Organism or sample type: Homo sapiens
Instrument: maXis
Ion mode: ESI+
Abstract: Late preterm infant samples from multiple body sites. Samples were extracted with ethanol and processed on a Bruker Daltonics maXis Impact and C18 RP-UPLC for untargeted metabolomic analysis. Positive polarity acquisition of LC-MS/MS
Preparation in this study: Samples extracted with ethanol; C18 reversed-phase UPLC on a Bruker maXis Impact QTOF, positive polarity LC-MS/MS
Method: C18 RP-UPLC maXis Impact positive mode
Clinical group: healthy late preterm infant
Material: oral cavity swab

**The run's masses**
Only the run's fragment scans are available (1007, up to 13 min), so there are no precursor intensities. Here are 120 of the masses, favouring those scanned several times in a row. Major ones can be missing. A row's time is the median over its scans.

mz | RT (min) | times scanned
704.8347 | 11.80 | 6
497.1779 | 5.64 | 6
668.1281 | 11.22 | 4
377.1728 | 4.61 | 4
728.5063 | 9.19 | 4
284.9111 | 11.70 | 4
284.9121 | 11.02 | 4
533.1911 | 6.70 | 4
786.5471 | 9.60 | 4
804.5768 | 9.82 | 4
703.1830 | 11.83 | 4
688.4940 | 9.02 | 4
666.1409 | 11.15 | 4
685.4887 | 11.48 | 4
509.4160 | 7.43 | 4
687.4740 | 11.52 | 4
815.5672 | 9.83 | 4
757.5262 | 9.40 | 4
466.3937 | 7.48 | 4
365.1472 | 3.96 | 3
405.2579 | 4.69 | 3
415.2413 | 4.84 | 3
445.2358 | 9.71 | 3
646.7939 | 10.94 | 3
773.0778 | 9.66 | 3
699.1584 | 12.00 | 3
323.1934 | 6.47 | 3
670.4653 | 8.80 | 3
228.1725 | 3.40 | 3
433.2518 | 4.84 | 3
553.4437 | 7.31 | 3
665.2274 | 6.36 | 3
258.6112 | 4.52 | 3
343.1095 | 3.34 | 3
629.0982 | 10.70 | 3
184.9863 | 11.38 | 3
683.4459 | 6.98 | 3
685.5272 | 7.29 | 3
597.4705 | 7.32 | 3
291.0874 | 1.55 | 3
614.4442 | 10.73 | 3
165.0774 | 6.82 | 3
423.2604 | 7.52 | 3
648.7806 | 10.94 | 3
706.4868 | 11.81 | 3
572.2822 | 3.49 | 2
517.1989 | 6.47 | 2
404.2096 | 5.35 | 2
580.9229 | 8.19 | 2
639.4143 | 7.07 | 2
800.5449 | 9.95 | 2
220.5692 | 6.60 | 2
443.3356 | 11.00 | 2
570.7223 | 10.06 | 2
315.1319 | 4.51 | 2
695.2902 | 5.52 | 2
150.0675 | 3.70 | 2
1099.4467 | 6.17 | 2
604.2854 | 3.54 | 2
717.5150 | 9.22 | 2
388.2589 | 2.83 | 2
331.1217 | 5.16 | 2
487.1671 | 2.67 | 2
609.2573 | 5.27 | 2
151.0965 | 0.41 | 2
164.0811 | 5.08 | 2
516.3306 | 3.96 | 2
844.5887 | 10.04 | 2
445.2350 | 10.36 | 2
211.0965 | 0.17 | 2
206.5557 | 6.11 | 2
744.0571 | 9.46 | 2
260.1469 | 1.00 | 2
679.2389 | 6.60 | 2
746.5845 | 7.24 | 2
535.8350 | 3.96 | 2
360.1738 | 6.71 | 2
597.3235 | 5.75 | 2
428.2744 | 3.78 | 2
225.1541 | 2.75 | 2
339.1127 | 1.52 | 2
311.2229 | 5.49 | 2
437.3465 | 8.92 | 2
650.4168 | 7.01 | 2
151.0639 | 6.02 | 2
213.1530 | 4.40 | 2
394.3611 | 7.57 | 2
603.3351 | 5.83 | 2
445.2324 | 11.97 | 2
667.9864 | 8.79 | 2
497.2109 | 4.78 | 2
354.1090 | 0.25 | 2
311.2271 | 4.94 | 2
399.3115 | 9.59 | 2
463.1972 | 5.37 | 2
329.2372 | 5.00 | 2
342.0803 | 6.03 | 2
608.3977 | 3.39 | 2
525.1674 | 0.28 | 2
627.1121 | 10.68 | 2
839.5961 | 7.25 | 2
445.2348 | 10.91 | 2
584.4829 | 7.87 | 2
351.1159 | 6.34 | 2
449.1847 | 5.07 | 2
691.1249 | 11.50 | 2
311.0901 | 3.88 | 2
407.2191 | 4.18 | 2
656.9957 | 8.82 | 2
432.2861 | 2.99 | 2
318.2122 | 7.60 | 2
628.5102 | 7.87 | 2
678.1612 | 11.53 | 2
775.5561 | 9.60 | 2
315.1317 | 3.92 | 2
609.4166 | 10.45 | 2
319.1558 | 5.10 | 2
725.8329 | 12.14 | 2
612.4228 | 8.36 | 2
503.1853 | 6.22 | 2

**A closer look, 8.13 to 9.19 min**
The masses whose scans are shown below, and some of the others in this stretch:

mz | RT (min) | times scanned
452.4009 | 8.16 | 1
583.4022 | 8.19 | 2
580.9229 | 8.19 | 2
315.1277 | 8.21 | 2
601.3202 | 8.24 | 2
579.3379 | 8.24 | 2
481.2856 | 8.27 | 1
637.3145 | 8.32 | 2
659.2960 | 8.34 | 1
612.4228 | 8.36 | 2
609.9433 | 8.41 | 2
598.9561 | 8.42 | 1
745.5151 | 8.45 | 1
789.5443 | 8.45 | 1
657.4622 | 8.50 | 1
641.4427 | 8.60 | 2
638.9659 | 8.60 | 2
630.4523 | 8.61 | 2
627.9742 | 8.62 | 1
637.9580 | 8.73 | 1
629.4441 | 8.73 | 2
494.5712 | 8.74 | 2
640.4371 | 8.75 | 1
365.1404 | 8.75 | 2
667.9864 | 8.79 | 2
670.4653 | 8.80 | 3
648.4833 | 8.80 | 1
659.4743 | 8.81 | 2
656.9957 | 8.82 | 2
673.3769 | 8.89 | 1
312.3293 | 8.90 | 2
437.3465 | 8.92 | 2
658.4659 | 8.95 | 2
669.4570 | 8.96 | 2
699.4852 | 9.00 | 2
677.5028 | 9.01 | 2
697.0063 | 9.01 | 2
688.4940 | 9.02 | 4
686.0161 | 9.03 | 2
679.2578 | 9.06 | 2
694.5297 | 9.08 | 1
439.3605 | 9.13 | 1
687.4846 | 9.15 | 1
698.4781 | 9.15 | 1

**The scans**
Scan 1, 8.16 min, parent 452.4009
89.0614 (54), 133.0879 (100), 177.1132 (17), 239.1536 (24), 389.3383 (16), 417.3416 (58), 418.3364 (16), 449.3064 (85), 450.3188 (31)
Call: Ion formula probably C24H54NO6+. This scan alone may not settle the call.

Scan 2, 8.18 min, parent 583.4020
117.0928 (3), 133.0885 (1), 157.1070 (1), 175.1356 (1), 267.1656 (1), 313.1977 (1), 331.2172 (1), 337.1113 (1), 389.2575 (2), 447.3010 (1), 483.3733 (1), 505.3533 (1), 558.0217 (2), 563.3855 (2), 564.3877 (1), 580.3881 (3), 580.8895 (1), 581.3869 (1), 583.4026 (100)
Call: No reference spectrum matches. No formula scored well. Precursor loses C6H6 to 505.3533. Fragments with one fitting formula: 117.0928 C6H13O2+.

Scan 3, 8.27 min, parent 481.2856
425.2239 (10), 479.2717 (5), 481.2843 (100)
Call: Ion formula probably C32H37N2O2+. This scan alone may not settle the call. Estimated probability 0.71.
Annotated peaks: 425.2239: C28H29N2O2+ loss of C4H8; 481.2843: precursor
Structure candidates for C32H36N2O2 [M+H]+, most likely first: 4-[4-(4-butoxyanilino)phenyl]-N-(4-butoxyphenyl)aniline, CCCCOc1ccc(Nc2ccc(-c3ccc(Nc4ccc(OCCCC)cc4)cc3)cc2)cc1 0.06; CCCCn1c2cc3c(=O)c4c(C)cc(C)cc4n(CCCC)c3cc2c(=O)c2c(C)cc(C)cc21 0.05; 2,5,9-tributyl-12H-quinolino[2,3-b]acridine-7,14-dione, CCCCc1ccc2[nH]c3cc4c(=O)c5cc(CCCC)ccc5n(CCCC)c4cc3c(=O)c2c1 0.03; other 0.86

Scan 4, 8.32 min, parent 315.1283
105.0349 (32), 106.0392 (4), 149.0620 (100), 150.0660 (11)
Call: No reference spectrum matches. Candidate ion formulas, none certain: C16H19N4OS+, score 0.54. Top candidate: [M+H]+ of C16H18N4OS.

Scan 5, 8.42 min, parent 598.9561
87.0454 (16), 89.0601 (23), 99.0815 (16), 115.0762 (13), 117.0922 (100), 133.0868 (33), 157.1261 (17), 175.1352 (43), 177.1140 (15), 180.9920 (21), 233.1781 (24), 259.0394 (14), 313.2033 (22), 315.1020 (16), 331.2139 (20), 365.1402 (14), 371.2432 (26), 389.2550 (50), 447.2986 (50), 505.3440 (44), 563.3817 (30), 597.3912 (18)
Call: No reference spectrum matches. No formula scored well. Fragments with one fitting formula: 89.0601 C4H9O2+, 87.0454 C4H7O2+.

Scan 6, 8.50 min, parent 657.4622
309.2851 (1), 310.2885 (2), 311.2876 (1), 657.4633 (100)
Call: Likely formula C34H66O10 ([M+Na]+, ion C34H66NaO10+). This scan alone may not settle the call. Estimated probability 0.76.
Structure candidates for C34H66O10 [M+Na]+, most likely first: CCCCCCCCC=CCCCCCCCC(=O)OCCOCCOCCOCCOCCOCCOCCOCCO 0.42; other 0.58

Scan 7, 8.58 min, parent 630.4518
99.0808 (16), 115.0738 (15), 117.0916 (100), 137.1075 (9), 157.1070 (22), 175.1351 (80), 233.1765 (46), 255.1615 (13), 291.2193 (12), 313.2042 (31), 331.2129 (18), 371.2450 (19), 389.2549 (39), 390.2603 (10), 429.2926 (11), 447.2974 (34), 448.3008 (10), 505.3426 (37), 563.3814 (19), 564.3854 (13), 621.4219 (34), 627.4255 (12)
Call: Ion formula probably C32H65NNaO9+. This ion alone may not settle the call. Estimated probability 0.53.
Annotated peaks: 99.0808: C6H11O+; 115.0738: C6H11O2+; 117.0916: C6H13O2+; 233.1765: C12H25O4+; 255.1615: C14H23O4+; 291.2193: C15H31O5+; 371.2450: C18H36NaO6+; 505.3426: C26H49O9+

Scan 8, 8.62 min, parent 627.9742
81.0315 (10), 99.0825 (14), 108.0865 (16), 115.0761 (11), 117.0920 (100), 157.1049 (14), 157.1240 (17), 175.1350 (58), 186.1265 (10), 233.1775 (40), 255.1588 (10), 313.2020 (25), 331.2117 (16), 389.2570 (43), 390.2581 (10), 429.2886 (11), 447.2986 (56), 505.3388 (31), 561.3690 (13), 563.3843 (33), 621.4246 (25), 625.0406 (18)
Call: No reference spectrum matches. No formula scored well. Fragments with one fitting formula: 99.0825 C6H11O+.

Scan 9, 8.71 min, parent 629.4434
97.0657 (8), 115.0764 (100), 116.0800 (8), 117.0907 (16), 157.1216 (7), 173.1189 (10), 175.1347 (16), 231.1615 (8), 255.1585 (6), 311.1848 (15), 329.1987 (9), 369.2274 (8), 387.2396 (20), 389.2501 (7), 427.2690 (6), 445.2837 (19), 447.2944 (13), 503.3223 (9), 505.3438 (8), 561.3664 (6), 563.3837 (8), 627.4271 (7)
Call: Ion formula probably C36H62NaO7+. This scan alone may not settle the call. Estimated probability 0.57.
Annotated peaks: 97.0657: C6H9O+; 115.0764: C6H11O2+; 117.0907: C6H13O2+; 157.1216: C9H17O2+; 173.1189: C9H17O3+; 175.1347: C9H19O3+; 231.1615: C12H23O4+; 329.1987: C17H29O6+

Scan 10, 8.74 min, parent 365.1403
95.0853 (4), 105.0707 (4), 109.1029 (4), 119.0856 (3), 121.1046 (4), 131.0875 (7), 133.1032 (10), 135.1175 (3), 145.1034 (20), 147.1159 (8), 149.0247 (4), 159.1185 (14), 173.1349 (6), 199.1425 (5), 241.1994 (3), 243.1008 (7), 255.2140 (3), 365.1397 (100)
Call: Ion formula probably C22H21O5+. Estimated probability 0.68.
Annotated peaks: 95.0853: C7H11+; 105.0707: C8H9+; 109.1029: C8H13+; 119.0856: C9H11+; 131.0875: C10H11+; 133.1032: C10H13+; 135.1175: C10H15+; 147.1159: C11H15+; 149.0247: C8H5O3+; 159.1185: C12H15+; 243.1008: C15H15O3+ loss of C7H6O2; 365.1397: precursor

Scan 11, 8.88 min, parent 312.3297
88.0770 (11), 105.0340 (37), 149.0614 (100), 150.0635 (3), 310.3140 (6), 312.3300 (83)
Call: Composition C20H42NO+; not identified further. This scan alone may not settle the call.

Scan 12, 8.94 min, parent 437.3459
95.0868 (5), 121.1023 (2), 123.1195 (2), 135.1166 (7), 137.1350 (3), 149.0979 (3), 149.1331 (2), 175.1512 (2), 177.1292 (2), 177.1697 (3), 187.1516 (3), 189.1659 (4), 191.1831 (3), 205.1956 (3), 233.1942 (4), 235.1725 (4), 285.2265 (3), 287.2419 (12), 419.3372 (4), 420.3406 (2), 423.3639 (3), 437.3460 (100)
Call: Composition C30H45O2+; not identified further. This scan alone may not settle the call. Estimated probability 0.98.
Annotated peaks: 95.0868: C7H11+; 121.1023: C9H13+; 135.1166: C10H15+; 149.0979: C10H13O+; 149.1331: C11H17+; 177.1292: C12H17O+; 189.1659: C14H21+; 205.1956: C15H25+; 235.1725: C15H23O2+; 437.3460: precursor
Structure candidates for C30H44O2 [M+H]+, most likely first: CC1CCC2(C)CCC3(C)C(=CC(=O)C4C5(C)C=CC(=O)C(C)(C)C5CCC43C)C2C1C (in silico) 0.08; CC1(C)CCC2(C)CCC3(C)C(=CC(=O)C4C5(C)C=CC(=O)C(C)(C)C5CCC43C)C2C1 (in silico) 0.05; other 0.87

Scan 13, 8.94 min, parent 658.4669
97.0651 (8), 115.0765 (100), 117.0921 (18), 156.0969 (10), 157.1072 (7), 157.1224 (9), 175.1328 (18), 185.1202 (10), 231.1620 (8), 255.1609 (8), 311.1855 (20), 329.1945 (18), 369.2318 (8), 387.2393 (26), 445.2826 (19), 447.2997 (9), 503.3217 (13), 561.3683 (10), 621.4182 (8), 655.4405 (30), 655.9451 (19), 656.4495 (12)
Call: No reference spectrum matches. Candidate ion formulas, none certain: C39H64NO7+, score 0.16.

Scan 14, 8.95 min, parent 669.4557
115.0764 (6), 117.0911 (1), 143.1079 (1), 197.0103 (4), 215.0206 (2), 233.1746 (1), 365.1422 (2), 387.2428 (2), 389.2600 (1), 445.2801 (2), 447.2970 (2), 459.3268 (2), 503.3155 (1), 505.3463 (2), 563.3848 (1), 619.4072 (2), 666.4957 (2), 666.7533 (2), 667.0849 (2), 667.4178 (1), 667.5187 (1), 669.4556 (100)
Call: Ion formula probably C35H67NaO8P+. This ion alone may not settle the call.

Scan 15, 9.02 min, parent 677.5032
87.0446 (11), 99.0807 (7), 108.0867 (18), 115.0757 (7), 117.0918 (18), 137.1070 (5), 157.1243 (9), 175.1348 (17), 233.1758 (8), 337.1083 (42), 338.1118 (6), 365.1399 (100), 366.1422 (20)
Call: Ion formula probably C37H70N2NaO7+. This scan alone may not settle the call.

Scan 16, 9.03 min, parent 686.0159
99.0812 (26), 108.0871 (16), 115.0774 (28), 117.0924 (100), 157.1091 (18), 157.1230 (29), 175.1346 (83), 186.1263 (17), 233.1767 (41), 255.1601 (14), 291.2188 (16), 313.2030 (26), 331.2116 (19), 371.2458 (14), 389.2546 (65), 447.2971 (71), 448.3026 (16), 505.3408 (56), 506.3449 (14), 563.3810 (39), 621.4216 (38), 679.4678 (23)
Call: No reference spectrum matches. No formula scored well. Fragments with one fitting formula: 115.0774 C6H11O2+.

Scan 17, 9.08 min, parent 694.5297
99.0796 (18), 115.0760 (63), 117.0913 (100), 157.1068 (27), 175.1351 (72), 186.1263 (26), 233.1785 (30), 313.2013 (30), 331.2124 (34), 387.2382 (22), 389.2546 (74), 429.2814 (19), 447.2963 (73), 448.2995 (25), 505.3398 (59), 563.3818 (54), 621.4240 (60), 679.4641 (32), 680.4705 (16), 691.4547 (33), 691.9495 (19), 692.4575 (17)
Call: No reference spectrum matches. Candidate ion formulas, none certain: C40H72NO8+, score 0.08.

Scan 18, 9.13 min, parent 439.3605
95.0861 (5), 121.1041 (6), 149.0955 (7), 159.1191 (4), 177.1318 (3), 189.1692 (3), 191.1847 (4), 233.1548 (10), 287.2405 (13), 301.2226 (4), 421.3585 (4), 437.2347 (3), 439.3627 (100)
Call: Likely formula C30H46O2 ([M+H]+, ion C30H47O2+). This scan alone may not settle the call. Estimated probability 0.77.
Annotated peaks: 95.0861: C7H11+; 149.0955: C10H13O+; 233.1548: C15H21O2+; 287.2405: C20H31O+ loss of C10H16O; 439.3627: precursor
Structure candidates for C30H46O2 [M+H]+, most likely first: Olean-12-ene-3,11-dione, CC1(C)CCC2(C)CCC3(C)C(=CC(=O)C4C5(C)CCC(=O)C(C)(C)C5CCC43C)C2C1 0.05; CC1=CCC2(C)CCC3(C)C(=CC(=O)C4C5(C)CCC(O)C(C)(C)C5CCC43C)C2C1C 0.05; CC1(CO)CCC2(C)CCC3(C)C(=CC(=O)C4C5(C)CC=CC(C)(C)C5CCC43C)C2C1 0.04; other 0.86

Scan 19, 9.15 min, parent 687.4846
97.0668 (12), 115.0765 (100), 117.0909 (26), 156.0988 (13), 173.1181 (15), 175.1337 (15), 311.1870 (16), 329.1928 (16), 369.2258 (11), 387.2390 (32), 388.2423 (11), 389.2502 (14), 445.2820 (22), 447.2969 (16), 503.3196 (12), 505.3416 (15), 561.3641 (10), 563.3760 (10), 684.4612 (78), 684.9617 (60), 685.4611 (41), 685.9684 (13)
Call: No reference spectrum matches. No formula scored well. Fragments with one fitting formula: 97.0668 C6H9O+.

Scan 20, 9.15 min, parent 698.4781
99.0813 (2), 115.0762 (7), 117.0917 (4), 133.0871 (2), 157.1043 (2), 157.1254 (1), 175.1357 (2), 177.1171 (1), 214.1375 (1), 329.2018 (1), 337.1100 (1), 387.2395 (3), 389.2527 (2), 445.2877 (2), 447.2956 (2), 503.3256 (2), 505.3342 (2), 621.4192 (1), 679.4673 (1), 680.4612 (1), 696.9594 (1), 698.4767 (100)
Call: Likely formula C38H68NO8P ([M+H]+, ion C38H69NO8P+). This scan alone may not settle the call. Estimated probability 0.76.
Annotated peaks: 99.0813: C6H11O+; 115.0762: C6H11O2+; 117.0917: C6H13O2+; 505.3342: C26H50O7P+ loss of C12H19NO; 680.4612: C38H67NO7P+ loss of H2O; 698.4767: precursor

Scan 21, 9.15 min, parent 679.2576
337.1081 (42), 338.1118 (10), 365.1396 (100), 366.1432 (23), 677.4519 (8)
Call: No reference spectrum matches. Candidate ion formulas, none certain: C33H43O15+, score 0.35; C31H44NaO15+, score 0.15.

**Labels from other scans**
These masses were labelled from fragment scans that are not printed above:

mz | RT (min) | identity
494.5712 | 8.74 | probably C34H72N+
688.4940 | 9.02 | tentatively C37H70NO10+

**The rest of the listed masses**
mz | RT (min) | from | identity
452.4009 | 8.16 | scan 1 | tentatively C24H54NO6+, in a PEG-type series, so probably a contaminant
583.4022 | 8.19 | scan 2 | unassigned
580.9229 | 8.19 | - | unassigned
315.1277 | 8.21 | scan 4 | unassigned
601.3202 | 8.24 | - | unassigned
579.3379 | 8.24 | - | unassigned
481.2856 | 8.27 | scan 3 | tentatively C32H37N2O2+
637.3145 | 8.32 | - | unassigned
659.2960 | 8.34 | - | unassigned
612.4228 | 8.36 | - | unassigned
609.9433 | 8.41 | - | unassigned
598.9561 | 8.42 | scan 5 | unassigned
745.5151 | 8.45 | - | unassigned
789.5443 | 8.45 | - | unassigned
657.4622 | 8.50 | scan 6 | probably C34H66O10 [M+Na]+
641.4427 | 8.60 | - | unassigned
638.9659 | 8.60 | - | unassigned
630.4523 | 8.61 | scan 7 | tentatively C32H65NNaO9+
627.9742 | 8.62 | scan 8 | unassigned
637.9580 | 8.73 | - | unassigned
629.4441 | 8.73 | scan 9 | tentatively C36H62NaO7+
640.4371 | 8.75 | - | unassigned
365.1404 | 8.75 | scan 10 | tentatively C22H21O5+
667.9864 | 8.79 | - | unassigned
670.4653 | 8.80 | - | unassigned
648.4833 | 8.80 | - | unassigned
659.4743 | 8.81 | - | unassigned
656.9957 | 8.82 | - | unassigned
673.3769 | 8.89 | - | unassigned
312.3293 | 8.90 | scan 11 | probably C20H42NO+
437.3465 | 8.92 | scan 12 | probably C30H45O2+
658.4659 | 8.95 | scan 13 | unassigned
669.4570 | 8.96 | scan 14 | tentatively C35H67NaO8P+
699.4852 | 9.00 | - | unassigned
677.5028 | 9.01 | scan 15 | tentatively C37H70N2NaO7+
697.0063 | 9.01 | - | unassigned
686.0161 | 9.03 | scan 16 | unassigned
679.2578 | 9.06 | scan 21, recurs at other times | unassigned (perhaps background, or a peak's tail)
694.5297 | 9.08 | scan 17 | unassigned
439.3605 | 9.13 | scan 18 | probably C30H46O2 [M+H]+
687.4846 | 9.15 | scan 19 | unassigned
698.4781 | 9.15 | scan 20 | probably C38H68NO8P [M+H]+